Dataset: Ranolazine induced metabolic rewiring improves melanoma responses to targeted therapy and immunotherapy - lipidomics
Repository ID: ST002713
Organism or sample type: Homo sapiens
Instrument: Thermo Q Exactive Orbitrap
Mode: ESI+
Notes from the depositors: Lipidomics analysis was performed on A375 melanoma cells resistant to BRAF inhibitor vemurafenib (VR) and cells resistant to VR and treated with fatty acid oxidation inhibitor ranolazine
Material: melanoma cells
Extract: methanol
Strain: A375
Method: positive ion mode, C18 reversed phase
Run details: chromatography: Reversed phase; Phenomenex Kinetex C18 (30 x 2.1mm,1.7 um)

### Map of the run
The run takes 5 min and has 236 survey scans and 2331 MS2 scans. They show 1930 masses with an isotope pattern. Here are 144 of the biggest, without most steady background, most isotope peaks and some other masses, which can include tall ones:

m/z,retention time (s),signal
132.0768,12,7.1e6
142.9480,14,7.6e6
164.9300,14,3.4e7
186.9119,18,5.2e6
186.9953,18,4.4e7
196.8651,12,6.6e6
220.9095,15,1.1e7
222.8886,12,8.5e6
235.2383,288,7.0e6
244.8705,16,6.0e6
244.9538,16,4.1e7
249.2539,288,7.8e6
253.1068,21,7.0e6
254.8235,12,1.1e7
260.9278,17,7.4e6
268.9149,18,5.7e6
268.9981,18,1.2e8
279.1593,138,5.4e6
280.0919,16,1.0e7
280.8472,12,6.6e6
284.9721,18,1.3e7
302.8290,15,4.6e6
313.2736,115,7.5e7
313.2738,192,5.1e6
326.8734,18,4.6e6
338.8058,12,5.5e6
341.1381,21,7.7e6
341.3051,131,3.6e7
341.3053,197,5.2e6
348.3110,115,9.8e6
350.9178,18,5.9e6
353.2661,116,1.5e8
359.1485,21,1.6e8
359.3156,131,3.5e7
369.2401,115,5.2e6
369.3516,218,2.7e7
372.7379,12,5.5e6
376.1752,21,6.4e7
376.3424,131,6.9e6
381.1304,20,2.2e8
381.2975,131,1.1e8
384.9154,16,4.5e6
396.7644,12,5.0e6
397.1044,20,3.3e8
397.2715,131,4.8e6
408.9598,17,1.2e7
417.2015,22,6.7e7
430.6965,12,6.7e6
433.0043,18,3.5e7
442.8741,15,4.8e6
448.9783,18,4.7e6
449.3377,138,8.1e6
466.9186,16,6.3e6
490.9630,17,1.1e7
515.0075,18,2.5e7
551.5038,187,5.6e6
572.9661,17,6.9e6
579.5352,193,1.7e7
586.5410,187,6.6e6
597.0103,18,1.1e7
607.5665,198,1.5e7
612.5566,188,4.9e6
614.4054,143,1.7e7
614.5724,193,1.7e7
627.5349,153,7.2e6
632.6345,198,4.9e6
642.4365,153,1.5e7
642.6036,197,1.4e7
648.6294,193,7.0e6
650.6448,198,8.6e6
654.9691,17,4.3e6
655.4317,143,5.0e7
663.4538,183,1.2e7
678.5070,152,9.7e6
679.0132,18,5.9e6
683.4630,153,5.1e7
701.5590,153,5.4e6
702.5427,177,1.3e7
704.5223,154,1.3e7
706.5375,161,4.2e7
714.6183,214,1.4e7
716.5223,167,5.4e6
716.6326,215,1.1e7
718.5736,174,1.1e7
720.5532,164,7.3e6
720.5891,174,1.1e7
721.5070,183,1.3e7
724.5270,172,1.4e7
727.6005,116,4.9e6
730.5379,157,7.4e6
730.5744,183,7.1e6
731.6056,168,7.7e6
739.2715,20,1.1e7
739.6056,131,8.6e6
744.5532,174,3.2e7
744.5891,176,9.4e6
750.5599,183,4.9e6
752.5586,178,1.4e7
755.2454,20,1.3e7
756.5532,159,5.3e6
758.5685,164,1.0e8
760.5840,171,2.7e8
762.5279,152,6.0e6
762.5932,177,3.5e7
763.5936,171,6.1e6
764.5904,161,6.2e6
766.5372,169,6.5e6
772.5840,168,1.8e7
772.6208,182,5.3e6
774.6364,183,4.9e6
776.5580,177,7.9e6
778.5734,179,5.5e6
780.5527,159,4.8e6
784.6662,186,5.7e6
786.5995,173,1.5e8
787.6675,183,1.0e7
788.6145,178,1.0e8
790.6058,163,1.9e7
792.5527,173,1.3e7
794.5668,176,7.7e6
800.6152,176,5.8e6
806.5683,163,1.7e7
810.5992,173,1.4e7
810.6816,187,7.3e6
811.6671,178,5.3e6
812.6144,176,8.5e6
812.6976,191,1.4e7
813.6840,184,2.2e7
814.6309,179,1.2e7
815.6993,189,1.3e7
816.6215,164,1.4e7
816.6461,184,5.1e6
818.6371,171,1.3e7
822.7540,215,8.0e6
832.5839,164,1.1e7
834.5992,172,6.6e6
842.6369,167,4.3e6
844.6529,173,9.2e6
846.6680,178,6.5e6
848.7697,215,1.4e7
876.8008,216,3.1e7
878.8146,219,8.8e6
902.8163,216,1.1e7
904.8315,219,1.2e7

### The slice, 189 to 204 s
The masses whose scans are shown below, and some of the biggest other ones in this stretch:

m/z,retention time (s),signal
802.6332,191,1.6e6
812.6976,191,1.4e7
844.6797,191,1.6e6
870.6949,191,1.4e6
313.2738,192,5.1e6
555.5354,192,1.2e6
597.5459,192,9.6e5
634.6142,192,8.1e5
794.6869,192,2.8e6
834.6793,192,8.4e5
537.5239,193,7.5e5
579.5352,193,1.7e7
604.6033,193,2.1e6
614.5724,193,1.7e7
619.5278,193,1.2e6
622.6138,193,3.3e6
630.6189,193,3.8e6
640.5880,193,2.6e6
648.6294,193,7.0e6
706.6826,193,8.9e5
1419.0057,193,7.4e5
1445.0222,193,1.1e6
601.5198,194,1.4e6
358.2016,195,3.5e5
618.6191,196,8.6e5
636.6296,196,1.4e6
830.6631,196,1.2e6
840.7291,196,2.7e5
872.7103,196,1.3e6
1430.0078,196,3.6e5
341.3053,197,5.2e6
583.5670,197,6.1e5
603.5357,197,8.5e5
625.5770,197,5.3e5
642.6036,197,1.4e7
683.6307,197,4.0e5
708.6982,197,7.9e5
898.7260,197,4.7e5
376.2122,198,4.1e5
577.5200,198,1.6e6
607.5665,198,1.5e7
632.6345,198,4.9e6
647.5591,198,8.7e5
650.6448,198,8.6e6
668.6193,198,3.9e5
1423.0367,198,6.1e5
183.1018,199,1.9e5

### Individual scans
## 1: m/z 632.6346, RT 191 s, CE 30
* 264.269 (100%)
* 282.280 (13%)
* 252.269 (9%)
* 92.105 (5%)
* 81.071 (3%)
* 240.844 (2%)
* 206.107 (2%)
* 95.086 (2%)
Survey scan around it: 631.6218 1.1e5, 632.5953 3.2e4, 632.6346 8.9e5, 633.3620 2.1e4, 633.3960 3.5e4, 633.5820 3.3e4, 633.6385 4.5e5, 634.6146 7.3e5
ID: Ion formula C42H82NO2+; adduct and structure open. This scan alone may not settle the call.

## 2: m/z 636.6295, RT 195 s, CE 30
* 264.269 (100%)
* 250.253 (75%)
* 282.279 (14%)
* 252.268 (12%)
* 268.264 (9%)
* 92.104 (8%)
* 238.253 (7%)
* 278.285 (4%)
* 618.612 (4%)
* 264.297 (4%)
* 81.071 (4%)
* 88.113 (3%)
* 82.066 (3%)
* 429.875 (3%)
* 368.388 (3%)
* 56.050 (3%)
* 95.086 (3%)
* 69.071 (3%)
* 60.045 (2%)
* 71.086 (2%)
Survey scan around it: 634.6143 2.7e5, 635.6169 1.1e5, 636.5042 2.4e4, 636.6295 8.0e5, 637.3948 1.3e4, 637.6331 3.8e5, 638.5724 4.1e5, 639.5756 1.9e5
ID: Lipid: Cer 41:1;O2 (C41H81NO3, [M+H]+).
Annotated peaks: m/z 278.285 C19H36N+

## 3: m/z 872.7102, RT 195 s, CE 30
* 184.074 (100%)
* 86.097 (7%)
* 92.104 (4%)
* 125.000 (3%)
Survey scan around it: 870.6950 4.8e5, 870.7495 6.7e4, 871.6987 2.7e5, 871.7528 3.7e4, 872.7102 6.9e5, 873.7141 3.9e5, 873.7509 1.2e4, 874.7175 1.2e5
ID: Level 3: PC 42:1 | C50H98NO8P | [M+H]+.
Annotated peaks: m/z 86.097 C5H12N+ | m/z 184.074 C5H15NO4P+

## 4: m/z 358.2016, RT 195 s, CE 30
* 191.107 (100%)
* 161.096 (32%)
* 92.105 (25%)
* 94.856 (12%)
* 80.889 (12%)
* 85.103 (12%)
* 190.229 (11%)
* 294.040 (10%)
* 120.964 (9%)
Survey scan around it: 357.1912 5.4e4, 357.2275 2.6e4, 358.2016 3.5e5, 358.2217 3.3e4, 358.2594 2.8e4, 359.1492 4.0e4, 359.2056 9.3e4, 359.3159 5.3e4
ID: Ion formula C21H28NO4+; adduct and structure open. This scan alone may not settle the call.

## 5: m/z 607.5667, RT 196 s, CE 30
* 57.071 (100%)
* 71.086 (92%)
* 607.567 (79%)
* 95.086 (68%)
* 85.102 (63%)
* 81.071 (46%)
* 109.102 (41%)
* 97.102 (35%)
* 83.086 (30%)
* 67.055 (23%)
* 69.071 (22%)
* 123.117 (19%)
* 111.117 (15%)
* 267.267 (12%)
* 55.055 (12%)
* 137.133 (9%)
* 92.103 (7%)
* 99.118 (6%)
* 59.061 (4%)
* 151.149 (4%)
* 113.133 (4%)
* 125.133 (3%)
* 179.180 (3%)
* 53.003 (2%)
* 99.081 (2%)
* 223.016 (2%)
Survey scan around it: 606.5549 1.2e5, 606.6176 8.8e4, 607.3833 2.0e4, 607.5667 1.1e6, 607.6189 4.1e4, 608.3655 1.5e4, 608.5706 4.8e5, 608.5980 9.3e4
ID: Ion formula C39H75O4+; adduct and structure open. Likely class: Glycerolipids.
Annotated peaks: m/z 55.055 C4H7+ | m/z 57.071 C4H9+ | m/z 67.055 C5H7+ | m/z 69.071 C5H9+ | m/z 71.086 C5H11+ | m/z 81.071 C6H9+ | m/z 83.086 C6H11+ | m/z 85.102 C6H13+ | m/z 95.086 C7H11+ | m/z 97.102 C7H13+ | m/z 99.118 C7H15+ | m/z 109.102 C8H13+ | m/z 111.117 C8H15+ | m/z 123.117 C9H15+ | m/z 137.133 C10H17+ | m/z 607.567 C39H75O4+ precursor

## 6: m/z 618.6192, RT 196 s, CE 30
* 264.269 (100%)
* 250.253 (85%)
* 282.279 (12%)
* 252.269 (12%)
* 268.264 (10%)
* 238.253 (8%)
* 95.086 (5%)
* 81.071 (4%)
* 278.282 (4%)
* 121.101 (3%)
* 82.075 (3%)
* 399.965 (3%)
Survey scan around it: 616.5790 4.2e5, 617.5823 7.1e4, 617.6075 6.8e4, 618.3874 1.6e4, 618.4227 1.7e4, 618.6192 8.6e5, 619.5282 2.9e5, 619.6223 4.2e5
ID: Elutes with scan 2, and the two masses fit one molecule, C41H81NO3, as [M+H]+ there and [M+H-H2O]+ here. [M+H-H2O]+ of Cer 41:1;O2, C41H81NO3 (rule-based lipid annotation).
Annotated peaks: m/z 95.086 C7H11+ | m/z 282.279 C18H36NO+

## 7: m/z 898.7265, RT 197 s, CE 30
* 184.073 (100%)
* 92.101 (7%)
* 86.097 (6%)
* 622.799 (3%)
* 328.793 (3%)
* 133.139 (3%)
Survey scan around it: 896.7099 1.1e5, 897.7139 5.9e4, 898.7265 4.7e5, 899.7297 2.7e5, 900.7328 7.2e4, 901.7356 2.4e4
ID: Fragments are those of a phosphatidylcholine. Mass fits PC 44:2, C52H100NO8P, as [M+H]+.
Annotated peaks: m/z 86.097 C5H12N+ | m/z 184.073 C5H15NO4P+

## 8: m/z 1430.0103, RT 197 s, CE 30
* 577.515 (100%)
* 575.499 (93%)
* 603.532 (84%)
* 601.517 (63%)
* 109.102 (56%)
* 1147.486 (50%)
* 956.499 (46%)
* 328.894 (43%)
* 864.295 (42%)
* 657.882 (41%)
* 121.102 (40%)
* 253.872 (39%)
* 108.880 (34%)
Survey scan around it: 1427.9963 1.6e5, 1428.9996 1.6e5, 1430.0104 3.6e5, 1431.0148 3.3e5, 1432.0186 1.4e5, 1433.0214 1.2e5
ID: Tentative composition C79H147O17P2+. Much of the strong signal is not assigned to this ion.

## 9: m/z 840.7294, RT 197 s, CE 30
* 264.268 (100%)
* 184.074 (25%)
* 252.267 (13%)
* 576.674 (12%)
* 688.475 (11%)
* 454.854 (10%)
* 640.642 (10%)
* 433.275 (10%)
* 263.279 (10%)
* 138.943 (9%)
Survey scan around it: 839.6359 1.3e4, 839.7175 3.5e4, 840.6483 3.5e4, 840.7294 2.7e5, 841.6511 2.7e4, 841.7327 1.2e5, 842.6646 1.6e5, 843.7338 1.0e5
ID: [M+H]+ of HexCer 18:1;O2/26:0, C50H97NO8 (rule-based lipid annotation).

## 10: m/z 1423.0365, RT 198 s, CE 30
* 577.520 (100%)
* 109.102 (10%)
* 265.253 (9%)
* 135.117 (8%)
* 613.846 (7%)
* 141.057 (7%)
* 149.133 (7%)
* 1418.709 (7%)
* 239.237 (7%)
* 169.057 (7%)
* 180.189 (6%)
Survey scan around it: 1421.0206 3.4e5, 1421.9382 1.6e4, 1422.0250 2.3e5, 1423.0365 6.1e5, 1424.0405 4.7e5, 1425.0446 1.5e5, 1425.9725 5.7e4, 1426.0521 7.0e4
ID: Ion formula C77H150NO17P2+; adduct and structure open. Much of the strong signal is not assigned to this ion.

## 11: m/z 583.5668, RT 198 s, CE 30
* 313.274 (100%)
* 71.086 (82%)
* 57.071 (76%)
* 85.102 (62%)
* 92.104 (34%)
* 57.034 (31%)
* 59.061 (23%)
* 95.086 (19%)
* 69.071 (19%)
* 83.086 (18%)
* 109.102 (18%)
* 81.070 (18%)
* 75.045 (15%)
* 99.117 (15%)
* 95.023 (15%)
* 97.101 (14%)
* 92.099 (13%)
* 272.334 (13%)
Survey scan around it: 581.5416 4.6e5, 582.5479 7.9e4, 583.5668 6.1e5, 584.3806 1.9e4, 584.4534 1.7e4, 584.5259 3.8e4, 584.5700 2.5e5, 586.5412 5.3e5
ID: Ion formula C37H75O4+; adduct and structure open. Likely class: Glycerolipids.
Annotated peaks: m/z 57.034 C3H5O+ | m/z 57.071 C4H9+ | m/z 69.071 C5H9+ | m/z 71.086 C5H11+ | m/z 75.045 C3H7O2+ | m/z 81.070 C6H9+ | m/z 83.086 C6H11+ | m/z 85.102 C6H13+ | m/z 95.086 C7H11+ | m/z 97.101 C7H13+ | m/z 99.117 C7H15+ | m/z 109.102 C8H13+ | m/z 313.274 C19H37O3+

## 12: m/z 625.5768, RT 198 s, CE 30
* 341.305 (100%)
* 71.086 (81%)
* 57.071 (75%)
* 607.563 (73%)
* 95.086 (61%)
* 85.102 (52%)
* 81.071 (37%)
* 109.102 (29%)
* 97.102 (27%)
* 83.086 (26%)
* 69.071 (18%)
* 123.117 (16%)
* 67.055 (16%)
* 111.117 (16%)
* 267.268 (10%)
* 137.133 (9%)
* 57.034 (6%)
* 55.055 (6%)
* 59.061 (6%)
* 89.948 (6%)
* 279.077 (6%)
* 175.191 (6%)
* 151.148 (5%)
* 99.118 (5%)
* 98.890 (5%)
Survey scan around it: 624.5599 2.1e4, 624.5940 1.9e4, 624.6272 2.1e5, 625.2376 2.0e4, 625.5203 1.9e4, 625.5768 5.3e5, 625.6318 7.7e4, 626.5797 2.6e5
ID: Tentative composition C39H77O5+.
Annotated peaks: m/z 55.055 C4H7+ | m/z 57.034 C3H5O+ | m/z 57.071 C4H9+ | m/z 67.055 C5H7+ | m/z 69.071 C5H9+ | m/z 71.086 C5H11+ | m/z 81.071 C6H9+ | m/z 83.086 C6H11+ | m/z 85.102 C6H13+ | m/z 95.086 C7H11+ | m/z 97.102 C7H13+ | m/z 99.118 C7H15+ | m/z 109.102 C8H13+ | m/z 111.117 C8H15+ | m/z 123.117 C9H15+ | m/z 137.133 C10H17+ | m/z 151.148 C11H19+ | m/z 341.305 C21H41O3+

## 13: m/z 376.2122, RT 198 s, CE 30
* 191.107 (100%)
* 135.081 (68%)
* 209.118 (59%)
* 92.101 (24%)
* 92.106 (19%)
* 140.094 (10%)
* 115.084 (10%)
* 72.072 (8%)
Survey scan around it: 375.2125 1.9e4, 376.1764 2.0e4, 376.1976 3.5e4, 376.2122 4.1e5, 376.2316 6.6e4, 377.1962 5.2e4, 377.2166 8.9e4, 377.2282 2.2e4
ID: Likely Bisphenol A (2,3-dihydroxypropyl) glycidyl ether, CC(C)(c1ccc(OCC(O)CO)cc1)c1ccc(OCC2CO2)cc1 (C21H26O5, [M+NH4]+).
Annotated peaks: m/z 135.081 C9H11O+ | m/z 191.107 C12H15O2+ from *C(C)(C)c1ccc(OCC2CO2)cc1 | m/z 209.118 C12H17O3+ from *C(C)(C)c1ccc(OCC(O)CO)cc1
Possible structures for C21H26O5 [M+NH4]+ (probability): Bisphenol A (2,3-dihydroxypropyl) glycidyl ether, CC(C)(c1ccc(OCC(O)CO)cc1)c1ccc(OCC2CO2)cc1 0.86 | something else 0.14

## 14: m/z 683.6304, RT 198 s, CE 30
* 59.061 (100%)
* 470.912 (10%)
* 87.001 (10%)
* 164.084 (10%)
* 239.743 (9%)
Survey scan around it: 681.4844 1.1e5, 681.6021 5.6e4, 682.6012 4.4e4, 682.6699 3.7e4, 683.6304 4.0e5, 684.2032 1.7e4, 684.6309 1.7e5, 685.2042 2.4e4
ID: Tentative composition C41H83N2O5+. This ion alone may not settle the call.
Annotated peaks: m/z 59.061 C2H7N2+

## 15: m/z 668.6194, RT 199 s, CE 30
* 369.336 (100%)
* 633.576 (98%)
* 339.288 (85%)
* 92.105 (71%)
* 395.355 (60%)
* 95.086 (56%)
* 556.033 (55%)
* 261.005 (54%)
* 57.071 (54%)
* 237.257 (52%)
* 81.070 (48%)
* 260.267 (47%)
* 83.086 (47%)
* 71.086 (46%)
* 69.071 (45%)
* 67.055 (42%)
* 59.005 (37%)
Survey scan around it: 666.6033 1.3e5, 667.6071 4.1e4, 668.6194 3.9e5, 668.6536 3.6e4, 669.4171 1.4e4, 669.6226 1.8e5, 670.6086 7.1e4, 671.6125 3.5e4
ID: Ion formula C41H82NO5+; adduct and structure open.

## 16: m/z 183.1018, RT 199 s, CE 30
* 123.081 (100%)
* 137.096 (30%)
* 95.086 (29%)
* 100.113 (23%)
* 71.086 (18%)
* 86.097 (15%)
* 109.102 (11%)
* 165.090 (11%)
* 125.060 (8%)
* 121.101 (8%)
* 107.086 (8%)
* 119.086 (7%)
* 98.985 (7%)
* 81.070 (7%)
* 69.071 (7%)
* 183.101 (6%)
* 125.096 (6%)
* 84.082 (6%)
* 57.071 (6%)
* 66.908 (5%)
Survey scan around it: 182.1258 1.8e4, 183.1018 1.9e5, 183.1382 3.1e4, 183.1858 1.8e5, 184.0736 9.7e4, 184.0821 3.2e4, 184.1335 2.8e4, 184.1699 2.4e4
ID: Neutral losses: C2H4O2 to 123.081. By mass alone: 121.101 C9H13+, 119.086 C9H11+, 109.102 C8H13+, 107.086 C8H11+, 95.086 C7H11+, 81.070 C6H9+, 71.086 C5H11+, 69.071 C5H9+, 57.071 C4H9+. The spectrum may be mixed.

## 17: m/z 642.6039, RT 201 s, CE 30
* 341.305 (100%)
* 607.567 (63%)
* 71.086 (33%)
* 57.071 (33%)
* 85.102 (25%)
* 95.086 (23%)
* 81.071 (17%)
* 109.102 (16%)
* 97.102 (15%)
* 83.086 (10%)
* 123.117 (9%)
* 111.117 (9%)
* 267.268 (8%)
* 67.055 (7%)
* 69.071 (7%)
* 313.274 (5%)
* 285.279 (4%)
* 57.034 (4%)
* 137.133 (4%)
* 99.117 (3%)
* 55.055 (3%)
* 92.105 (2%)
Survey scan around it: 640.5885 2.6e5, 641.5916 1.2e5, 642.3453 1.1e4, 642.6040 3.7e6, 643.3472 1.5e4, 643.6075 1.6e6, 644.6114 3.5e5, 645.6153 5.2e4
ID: Comes out with scan 12, and together they fit one molecule, C39H76O5, as [M+H]+ there and [M+NH4]+ here. DG 18:0_18:0, C39H76O5, [M+NH4]+; diacylglycerol by its class-specific fragments. The spectrum gives chain length, not branching or attachment site.
Annotated peaks: m/z 57.071 C4H9+ | m/z 67.055 C5H7+ | m/z 69.071 C5H9+ | m/z 71.086 C5H11+ | m/z 81.071 C6H9+ | m/z 83.086 C6H11+ | m/z 85.102 C6H13+ | m/z 95.086 C7H11+ | m/z 97.102 C7H13+ | m/z 109.102 C8H13+ | m/z 111.117 C8H15+ | m/z 123.117 C9H15+ | m/z 285.279 C18H37O2+ | m/z 313.274 C19H37O3+ | m/z 607.567 C39H75O4+ (H2O + NH3 lost)

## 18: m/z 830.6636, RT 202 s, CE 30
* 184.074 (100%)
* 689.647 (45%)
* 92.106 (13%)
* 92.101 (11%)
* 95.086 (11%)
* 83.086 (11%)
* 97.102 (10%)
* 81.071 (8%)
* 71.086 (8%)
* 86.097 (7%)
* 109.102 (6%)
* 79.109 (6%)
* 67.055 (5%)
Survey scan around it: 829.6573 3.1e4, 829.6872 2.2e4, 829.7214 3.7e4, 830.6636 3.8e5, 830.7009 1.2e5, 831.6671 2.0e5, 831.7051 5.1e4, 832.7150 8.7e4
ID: Ion formula C47H93NO8P+; adduct and structure open. Likely class: Glycerophospholipids.
Annotated peaks: m/z 67.055 C5H7+ | m/z 71.086 C5H11+ | m/z 81.071 C6H9+ | m/z 83.086 C6H11+ | m/z 86.097 C5H12N+ | m/z 95.086 C7H11+ | m/z 97.102 C7H13+ | m/z 109.102 C8H13+ | m/z 184.074 C5H15NO4P+ | m/z 689.647 C45H85O4+ (C2H8NO4P lost)

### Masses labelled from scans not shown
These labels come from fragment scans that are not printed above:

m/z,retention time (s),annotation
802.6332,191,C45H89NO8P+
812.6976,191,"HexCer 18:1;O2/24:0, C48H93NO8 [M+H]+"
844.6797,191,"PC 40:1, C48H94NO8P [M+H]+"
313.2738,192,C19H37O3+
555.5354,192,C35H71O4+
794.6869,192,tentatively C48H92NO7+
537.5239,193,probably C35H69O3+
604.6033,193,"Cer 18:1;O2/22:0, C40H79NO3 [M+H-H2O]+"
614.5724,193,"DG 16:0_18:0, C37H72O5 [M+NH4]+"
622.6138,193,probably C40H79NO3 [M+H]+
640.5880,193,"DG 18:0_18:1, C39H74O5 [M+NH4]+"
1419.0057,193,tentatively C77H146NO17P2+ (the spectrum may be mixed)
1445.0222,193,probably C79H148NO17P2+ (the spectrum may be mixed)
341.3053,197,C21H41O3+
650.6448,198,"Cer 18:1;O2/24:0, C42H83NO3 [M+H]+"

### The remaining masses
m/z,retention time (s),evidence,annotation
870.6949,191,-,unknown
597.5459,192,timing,probably [M+H]+ of the molecule that gives 614.5724 (DG 16:0_18:0)
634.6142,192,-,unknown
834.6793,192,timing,probably [M+Na]+ of the molecule that gives 812.6976 (HexCer 18:1;O2/24:0)
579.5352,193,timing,probably [M+H-H2O]+ of the molecule that gives 614.5724 (DG 16:0_18:0)
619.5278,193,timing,probably [M+Na]+ of the molecule that gives 614.5724 (DG 16:0_18:0)
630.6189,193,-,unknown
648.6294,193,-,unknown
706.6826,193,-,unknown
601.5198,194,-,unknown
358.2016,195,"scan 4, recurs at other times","probably C21H28NO4+ (perhaps background, or a peak's tail)"
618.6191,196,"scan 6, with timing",probably [M+H-H2O]+ of the molecule that gives 636.6296 (Cer 41:1;O2)
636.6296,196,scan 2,"Cer 41:1;O2, C41H81NO3 [M+H]+"
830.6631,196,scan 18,C47H93NO8P+
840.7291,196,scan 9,"HexCer 18:1;O2/26:0, C50H97NO8 [M+H]+"
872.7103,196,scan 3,"PC 42:1, C50H98NO8P [M+H]+"
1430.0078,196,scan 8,tentatively C79H147O17P2+ (the spectrum may be mixed)
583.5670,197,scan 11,C37H75O4+
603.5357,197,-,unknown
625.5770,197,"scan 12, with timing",probably [M+H]+ of the molecule that gives 642.6036 (DG 18:0_18:0)
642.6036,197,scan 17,"DG 18:0_18:0, C39H76O5 [M+NH4]+"
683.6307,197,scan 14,tentatively C41H83N2O5+
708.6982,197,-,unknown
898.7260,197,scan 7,"PC 44:2, C52H100NO8P [M+H]+"
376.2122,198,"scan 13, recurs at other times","likely Bisphenol A (2,3-dihydroxypropyl) glycidyl ether, C21H26O5 [M+NH4]+, usually a lab contaminant (perhaps background, or a peak's tail)"
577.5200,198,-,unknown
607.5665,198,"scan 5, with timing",probably [M+H-H2O]+ of the molecule that gives 642.6036 (DG 18:0_18:0)
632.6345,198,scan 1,probably C42H82NO2+
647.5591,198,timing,probably [M+Na]+ of the molecule that gives 642.6036 (DG 18:0_18:0)
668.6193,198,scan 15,probably C41H82NO5+
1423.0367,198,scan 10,probably C77H150NO17P2+ (the spectrum may be mixed)
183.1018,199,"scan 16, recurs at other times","unknown (perhaps background, or a peak's tail)"

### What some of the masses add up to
- At 191 s, 2 masses probably come from one molecule, HexCer 18:1;O2/24:0 (C48H93NO8): 812.6976 [M+H]+ and 834.6793 [M+Na]+.
- At 193 s, 4 masses probably come from one molecule, DG 16:0_18:0 (C37H72O5): 614.5724 [M+NH4]+, 597.5459 [M+H]+, 619.5278 [M+Na]+ and 579.5352 [M+H-H2O]+.
- At 196 s, 2 masses probably come from one molecule, Cer 41:1;O2 (C41H81NO3): 636.6296 [M+H]+ and 618.6191 [M+H-H2O]+.
- At 197 s, 4 masses probably come from one molecule, DG 18:0_18:0 (C39H76O5): 642.6036 [M+NH4]+, 625.5770 [M+H]+, 647.5591 [M+Na]+ and 607.5665 [M+H-H2O]+.